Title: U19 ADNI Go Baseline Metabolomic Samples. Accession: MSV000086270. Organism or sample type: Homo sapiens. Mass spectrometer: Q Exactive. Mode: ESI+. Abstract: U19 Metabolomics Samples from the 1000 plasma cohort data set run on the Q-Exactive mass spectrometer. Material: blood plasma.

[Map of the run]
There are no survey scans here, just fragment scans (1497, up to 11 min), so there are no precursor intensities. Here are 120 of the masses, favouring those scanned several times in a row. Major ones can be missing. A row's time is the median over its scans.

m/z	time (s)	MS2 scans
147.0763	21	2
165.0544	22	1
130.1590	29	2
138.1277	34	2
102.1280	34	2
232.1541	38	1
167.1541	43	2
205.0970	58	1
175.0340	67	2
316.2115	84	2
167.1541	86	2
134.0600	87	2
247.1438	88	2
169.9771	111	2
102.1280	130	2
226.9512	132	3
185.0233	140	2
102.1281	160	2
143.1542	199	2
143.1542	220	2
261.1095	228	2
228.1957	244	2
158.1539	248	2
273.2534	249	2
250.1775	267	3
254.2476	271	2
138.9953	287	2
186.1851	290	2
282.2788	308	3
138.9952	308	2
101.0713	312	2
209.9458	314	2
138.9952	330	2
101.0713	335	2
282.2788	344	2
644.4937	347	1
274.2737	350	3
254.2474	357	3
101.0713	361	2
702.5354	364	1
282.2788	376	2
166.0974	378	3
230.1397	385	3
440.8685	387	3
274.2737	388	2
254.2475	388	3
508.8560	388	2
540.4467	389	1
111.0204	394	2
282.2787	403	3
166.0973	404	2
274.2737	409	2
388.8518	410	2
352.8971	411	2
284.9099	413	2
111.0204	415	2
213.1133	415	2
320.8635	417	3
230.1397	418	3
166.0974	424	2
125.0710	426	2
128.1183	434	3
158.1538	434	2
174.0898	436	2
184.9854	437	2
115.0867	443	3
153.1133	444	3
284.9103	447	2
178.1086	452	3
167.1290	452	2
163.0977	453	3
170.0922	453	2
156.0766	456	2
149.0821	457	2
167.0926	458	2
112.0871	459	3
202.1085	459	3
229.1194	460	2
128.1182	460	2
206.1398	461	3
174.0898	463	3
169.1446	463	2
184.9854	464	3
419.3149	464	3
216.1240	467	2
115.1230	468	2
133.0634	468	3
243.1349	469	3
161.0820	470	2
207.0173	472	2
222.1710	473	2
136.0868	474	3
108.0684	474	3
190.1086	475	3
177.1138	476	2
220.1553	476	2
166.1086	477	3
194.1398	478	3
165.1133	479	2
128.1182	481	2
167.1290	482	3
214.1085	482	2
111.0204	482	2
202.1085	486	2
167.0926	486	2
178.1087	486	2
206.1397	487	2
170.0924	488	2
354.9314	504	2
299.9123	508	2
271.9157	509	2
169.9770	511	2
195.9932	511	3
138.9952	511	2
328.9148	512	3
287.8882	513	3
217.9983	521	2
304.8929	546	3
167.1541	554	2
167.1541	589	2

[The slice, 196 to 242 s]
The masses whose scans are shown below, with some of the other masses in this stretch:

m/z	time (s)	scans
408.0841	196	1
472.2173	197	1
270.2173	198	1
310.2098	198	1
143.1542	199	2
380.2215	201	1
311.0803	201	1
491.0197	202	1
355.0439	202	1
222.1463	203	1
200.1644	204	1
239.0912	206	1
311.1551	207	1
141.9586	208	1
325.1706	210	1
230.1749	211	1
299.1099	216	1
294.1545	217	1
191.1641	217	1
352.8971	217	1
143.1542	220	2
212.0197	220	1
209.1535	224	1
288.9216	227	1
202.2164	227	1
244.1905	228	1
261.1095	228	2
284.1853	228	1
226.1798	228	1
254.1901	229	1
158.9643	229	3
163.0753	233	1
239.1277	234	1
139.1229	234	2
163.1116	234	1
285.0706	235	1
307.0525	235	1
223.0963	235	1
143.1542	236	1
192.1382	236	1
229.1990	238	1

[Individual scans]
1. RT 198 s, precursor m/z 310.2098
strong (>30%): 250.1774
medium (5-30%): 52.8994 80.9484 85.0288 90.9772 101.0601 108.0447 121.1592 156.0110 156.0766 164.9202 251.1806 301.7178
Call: Tentative composition C18H29O4+. The selected precursor is its M+1 isotope peak.

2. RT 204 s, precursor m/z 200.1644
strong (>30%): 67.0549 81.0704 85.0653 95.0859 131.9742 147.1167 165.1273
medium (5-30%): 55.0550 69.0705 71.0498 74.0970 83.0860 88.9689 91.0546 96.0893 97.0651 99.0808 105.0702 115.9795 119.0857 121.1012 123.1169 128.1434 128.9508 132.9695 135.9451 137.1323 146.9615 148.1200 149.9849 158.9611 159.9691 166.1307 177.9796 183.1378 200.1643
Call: Ion formula C11H22NO2+; adduct and structure open. Confidence 0.96.
Peak formulas, by exact mass: 55.0550: C4H7+; 67.0549: C5H7+; 69.0705: C5H9+; 71.0498: C4H7O+; 81.0704: C6H9+; 83.0860: C6H11+; 85.0653: C5H9O+; 91.0546: C7H7+; 95.0859: C7H11+; 97.0651: C6H9O+; 99.0808: C6H11O+; 105.0702: C8H9+; 119.0857: C9H11+; 121.1012: C9H13+; 123.1169: C9H15+ loss of C2H7NO2; 137.1323: C10H17+ loss of CH5NO2; 147.1167: C11H15+ loss of 2 H2O + NH3; 165.1273: C11H17O+ loss of H2O + NH3; 183.1378: C11H19O2+ loss of NH3; 200.1643: C11H22NO2+ precursor

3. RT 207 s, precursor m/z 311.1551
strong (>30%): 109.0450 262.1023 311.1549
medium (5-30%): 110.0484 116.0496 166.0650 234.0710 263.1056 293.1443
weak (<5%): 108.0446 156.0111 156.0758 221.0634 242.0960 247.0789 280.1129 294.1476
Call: [M+H]+ of C19H19FN2O. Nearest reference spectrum N-desmethyl-citalopram, CNCCCC1(c2ccc(F)cc2)OCc2cc(C#N)ccc21; the fit is partial, so an isomer is as likely.
Peak formulas, by exact mass: 109.0450: C7H6F+; 166.0650: C12H8N+; 234.0710: C16H9FN+; 262.1023: C18H13FN+; 293.1443: C19H18FN2+ loss of H2O; 311.1549: C19H20FN2O+ precursor

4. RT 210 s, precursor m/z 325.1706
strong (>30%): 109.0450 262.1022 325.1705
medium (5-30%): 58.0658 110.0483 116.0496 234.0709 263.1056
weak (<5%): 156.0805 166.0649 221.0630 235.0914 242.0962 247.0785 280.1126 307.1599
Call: Putatively Citalopram (C20H21FN2O, [M+H]+): c1(F)ccc(C2(CCCN(C)C)OCc3cc(C#N)ccc32)cc1.
Peak formulas, by exact mass: 58.0658: C3H8N+ dimethyliminium; 109.0450: C7H6F+ fluorobenzyl; 116.0496: C8H6N+; 156.0805: C11H10N+; 166.0649: C12H8N+; 235.0914: C17H12F+ loss of C3H10N2O; 262.1022: C18H13FN+; 280.1126: C18H15FNO+ loss of C2H7N; 307.1599: C20H20FN2+ loss of H2O; 325.1705: C20H22FN2O+ precursor

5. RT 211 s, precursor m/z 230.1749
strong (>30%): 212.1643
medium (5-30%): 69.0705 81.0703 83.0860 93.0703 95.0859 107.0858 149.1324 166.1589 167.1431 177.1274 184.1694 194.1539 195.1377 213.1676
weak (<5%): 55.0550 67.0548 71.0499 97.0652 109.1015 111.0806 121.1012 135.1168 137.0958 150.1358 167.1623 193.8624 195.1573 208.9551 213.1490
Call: Ion C12H24NO3+, likely [M+H]+ of C12H23NO3; structure open. Confidence 0.96. Class: Fatty Acyls.
Peak formulas, by exact mass: 69.0705: C5H9+; 81.0703: C6H9+; 83.0860: C6H11+; 93.0703: C7H9+; 95.0859: C7H11+; 97.0652: C6H9O+; 107.0858: C8H11+; 121.1012: C9H13+; 149.1324: C11H17+; 166.1589: C11H20N+ loss of CH2O2 + H2O; 167.1431: C11H19O+ loss of CH5NO2; 177.1274: C12H17O+ loss of 2 H2O + NH3; 184.1694: C11H22NO+ loss of CH2O2; 194.1539: C12H20NO+ loss of 2 H2O; 195.1377: C12H19O2+ loss of H2O + NH3; 212.1643: C12H22NO2+ loss of H2O
Possible structures for C12H23NO3 [M+H]+ (probability): 12-amino-12-oxododecanoic acid, NC(=O)CCCCCCCCCCC(=O)O (in silico) (0.21); none of these (0.79)

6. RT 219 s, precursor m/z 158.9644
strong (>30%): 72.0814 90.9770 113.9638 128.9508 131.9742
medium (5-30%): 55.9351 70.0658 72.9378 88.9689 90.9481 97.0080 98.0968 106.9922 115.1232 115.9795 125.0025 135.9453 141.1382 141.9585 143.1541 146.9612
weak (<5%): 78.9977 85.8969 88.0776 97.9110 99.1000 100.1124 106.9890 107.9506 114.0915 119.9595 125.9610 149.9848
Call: Reads as salt cluster ion. Confidence 0.80.

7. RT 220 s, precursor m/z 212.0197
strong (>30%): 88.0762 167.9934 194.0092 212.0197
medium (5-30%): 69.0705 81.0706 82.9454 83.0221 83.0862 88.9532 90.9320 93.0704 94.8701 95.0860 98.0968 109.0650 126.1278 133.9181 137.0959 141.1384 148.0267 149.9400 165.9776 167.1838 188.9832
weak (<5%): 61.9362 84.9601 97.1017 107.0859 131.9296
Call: Tentatively 2-(1,3-benzothiazol-2-ylsulfanyl)ethanol, OCCSc1nc2ccccc2s1 (C9H9NOS2, [M+H]+). Confidence 0.65. Class: Benzothiazoles.
Peak formulas, by exact mass: 81.0706: C6H9+; 93.0704: C7H9+; 109.0650: C7H9O+; 165.9776: C7H4NS2+ loss of C2H6O; 167.9934: C7H6NS2+ loss of C2H4O; 194.0092: C9H8NS2+ loss of H2O; 212.0197: C9H10NOS2+ precursor
Possible structures for C9H9NOS2 [M+H]+ (probability): 2-(1,3-benzothiazol-2-ylsulfanyl)ethanol, OCCSc1nc2ccccc2s1 (0.65); none of these (0.35)

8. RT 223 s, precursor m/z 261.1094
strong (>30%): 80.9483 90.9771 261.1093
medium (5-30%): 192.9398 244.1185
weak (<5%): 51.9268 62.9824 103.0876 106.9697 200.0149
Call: Ion formula C13H18NaO4+; adduct and structure open. Another ion of the same compound would help confirm this.

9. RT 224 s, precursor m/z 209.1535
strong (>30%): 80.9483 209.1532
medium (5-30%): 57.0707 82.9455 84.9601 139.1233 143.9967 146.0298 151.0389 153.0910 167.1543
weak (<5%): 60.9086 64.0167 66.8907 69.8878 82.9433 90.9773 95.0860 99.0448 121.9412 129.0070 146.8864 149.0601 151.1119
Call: Ion formula C13H21O2+; adduct and structure open. This scan alone may not settle the call. Some main peaks are unassigned, so the spectrum may be mixed.

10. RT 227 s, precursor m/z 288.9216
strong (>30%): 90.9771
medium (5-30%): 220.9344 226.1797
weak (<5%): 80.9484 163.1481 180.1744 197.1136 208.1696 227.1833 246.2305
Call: Reads as inorganic or metal-containing ion. This scan alone may not settle the call. Confidence 0.78.

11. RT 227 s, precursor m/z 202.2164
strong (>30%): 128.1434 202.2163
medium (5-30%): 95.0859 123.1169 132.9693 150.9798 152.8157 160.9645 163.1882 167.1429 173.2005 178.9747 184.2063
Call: Ion C12H28NO+, likely [M+H]+ of C12H27NO; structure open.

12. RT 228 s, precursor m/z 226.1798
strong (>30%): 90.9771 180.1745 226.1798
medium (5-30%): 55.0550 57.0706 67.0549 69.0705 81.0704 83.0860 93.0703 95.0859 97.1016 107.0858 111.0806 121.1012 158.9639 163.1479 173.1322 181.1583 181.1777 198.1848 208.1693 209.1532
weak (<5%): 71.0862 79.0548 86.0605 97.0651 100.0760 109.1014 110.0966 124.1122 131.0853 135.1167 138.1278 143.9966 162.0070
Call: Tentative composition C13H24NO2+. Confidence 0.88.
Peak formulas, by exact mass: 55.0550: C4H7+; 57.0706: C4H9+; 67.0549: C5H7+; 69.0705: C5H9+; 79.0548: C6H7+; 81.0704: C6H9+; 83.0860: C6H11+; 93.0703: C7H9+; 95.0859: C7H11+; 97.0651: C6H9O+; 97.1016: C7H13+; 107.0858: C8H11+; 109.1014: C8H13+; 110.0966: C7H12N+; 111.0806: C7H11O+; 121.1012: C9H13+; 163.1479: C12H19+ loss of CH5NO2; 173.1322: C13H17+ loss of 2 H2O + NH3; 180.1745: C12H22N+ loss of CH2O2; 181.1583: C12H21O+ loss of CH3NO; 198.1848: C12H24NO+ loss of CO; 208.1693: C13H22NO+ loss of H2O; 209.1532: C13H21O2+ loss of NH3; 226.1798: C13H24NO2+ precursor

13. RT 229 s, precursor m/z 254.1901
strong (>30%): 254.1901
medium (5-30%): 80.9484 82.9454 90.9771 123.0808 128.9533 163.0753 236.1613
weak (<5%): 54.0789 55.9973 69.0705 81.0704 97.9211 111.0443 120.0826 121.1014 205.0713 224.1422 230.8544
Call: Small ions: 121.1014 C9H13+.

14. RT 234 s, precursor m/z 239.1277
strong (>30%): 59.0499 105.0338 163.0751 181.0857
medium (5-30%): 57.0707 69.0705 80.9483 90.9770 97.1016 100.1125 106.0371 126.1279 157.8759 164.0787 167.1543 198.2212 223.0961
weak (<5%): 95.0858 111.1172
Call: Ion C13H19O4+, likely [M+H]+ of C13H18O4; structure open. Confidence 0.89.
Peak formulas, by exact mass: 57.0707: C4H9+; 59.0499: C3H7O+; 69.0705: C5H9+; 95.0858: C7H11+; 97.1016: C7H13+; 105.0338: C7H5O+; 111.1172: C8H15+; 163.0751: C10H11O2+ loss of C3H8O2; 181.0857: C10H13O3+ loss of C3H6O; 223.0961: C12H15O4+ loss of CH4

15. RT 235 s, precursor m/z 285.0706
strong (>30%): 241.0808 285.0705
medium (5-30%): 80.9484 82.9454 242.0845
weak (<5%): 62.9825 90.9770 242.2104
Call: Reads as inorganic or metal-containing ion. This scan alone may not settle the call. Confidence 0.78.

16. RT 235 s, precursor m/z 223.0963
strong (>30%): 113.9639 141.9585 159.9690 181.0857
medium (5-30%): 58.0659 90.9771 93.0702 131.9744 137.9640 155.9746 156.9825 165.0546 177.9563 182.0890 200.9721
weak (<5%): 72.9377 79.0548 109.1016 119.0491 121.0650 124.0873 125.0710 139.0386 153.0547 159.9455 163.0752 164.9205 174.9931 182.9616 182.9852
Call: Ion C12H15O4+, likely [M+H]+ of C12H14O4; structure open. Some main peaks are unassigned, so the spectrum may be mixed.

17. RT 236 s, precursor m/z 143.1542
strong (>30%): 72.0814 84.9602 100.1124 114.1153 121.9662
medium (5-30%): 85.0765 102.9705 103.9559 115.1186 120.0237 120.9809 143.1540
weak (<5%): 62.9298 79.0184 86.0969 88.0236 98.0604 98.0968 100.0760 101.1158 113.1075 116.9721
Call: Ion C8H19N2+, likely [M+H]+ of C8H18N2; structure open. Confidence 0.74.
Peak formulas, by exact mass: 72.0814: C4H10N+ loss of C4H9N; 85.0765: C4H9N2+ loss of C4H10; 86.0969: C5H12N+ loss of C3H7N; 98.0968: C6H12N+ loss of C2H7N; 100.1124: C6H14N+ loss of C2H5N; 143.1540: C8H19N2+ precursor

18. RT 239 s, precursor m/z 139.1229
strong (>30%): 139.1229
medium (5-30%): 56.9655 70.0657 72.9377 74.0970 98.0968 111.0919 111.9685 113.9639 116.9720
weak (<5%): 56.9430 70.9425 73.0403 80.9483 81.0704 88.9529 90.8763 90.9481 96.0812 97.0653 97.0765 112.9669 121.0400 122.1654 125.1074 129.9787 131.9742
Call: Tentative composition C8H15N2+. This spectrum alone may not be enough to confirm it. Confidence 0.83.
Peak formulas, by exact mass: 70.0657: C4H8N+ loss of C4H7N; 74.0970: C4H12N+ loss of C4H3N; 81.0704: C6H9+ loss of C2H6N2; 96.0812: C6H10N+ loss of C2H5N; 97.0765: C5H9N2+ loss of C3H6; 98.0968: C6H12N+ loss of C2H3N; 111.0919: C6H11N2+ loss of C2H4; 125.1074: C7H13N2+ loss of CH2; 139.1229: C8H15N2+ precursor

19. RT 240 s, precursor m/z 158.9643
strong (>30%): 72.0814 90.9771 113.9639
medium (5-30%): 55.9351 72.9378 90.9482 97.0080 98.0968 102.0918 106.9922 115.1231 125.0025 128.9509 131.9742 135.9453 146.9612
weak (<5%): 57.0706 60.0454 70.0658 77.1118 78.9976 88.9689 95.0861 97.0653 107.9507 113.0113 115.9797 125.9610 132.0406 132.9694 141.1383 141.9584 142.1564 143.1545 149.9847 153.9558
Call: Reads as salt cluster ion. Confidence 0.80.

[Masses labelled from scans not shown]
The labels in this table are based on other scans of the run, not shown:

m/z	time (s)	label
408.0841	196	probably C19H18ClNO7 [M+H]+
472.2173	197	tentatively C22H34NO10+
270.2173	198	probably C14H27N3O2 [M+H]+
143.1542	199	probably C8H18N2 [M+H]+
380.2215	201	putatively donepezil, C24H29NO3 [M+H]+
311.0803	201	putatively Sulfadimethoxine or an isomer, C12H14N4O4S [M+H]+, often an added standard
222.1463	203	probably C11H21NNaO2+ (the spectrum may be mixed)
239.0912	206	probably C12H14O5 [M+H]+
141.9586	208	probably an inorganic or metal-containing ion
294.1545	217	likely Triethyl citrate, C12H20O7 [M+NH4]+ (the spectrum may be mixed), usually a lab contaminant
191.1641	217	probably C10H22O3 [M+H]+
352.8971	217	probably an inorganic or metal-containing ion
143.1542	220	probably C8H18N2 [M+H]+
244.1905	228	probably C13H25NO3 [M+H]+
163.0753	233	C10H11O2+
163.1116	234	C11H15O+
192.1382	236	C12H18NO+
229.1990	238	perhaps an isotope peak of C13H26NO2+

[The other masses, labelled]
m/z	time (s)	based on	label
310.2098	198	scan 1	perhaps an isotope peak of C18H29O4+
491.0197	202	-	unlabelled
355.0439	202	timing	probably [M+2Na-H]+ of the molecule that gives 311.0803 (putatively Sulfadimethoxine or an isomer), often an added standard
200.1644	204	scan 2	C11H22NO2+
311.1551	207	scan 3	tentatively N-desmethyl-citalopram or an isomer, C19H19FN2O [M+H]+
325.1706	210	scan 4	putatively Citalopram, C20H21FN2O [M+H]+
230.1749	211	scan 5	probably C12H23NO3 [M+H]+
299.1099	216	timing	probably [M+Na]+ of the molecule that gives 294.1545 (likely Triethyl citrate), usually a lab contaminant
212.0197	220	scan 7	tentatively 2-(1,3-benzothiazol-2-ylsulfanyl)ethanol, C9H9NOS2 [M+H]+, usually a lab contaminant
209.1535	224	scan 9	probably C13H21O2+ (the spectrum may be mixed)
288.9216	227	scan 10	probably an inorganic or metal-containing ion
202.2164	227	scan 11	probably C12H27NO [M+H]+
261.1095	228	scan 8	probably C13H18NaO4+
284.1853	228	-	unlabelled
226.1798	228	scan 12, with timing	probably [M+H-H2O]+ of the molecule that gives 244.1905 (C13H25NO3)
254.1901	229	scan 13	unlabelled
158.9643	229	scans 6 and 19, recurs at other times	probably a salt cluster ion (perhaps background, or a peak's tail)
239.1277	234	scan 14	probably C13H18O4 [M+H]+
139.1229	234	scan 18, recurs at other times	tentatively C8H15N2+ (perhaps background, or a peak's tail)
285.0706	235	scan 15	probably an inorganic or metal-containing ion
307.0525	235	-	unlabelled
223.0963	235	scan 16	probably C12H14O4 [M+H]+ (the spectrum may be mixed)
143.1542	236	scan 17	probably C8H18N2 [M+H]+

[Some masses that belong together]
- At 201 s, 2 masses probably come from one molecule, putatively Sulfadimethoxine or an isomer (C12H14N4O4S), often an added standard: 311.0803 [M+H]+ and 355.0439 [M+2Na-H]+.
- At 217 s, 2 masses probably come from one molecule, likely Triethyl citrate (C12H20O7), usually a lab contaminant: 294.1545 [M+NH4]+ and 299.1099 [M+Na]+.
- At 228 s, 2 masses probably come from one molecule, C13H25NO3: 244.1905 [M+H]+ and 226.1798 [M+H-H2O]+.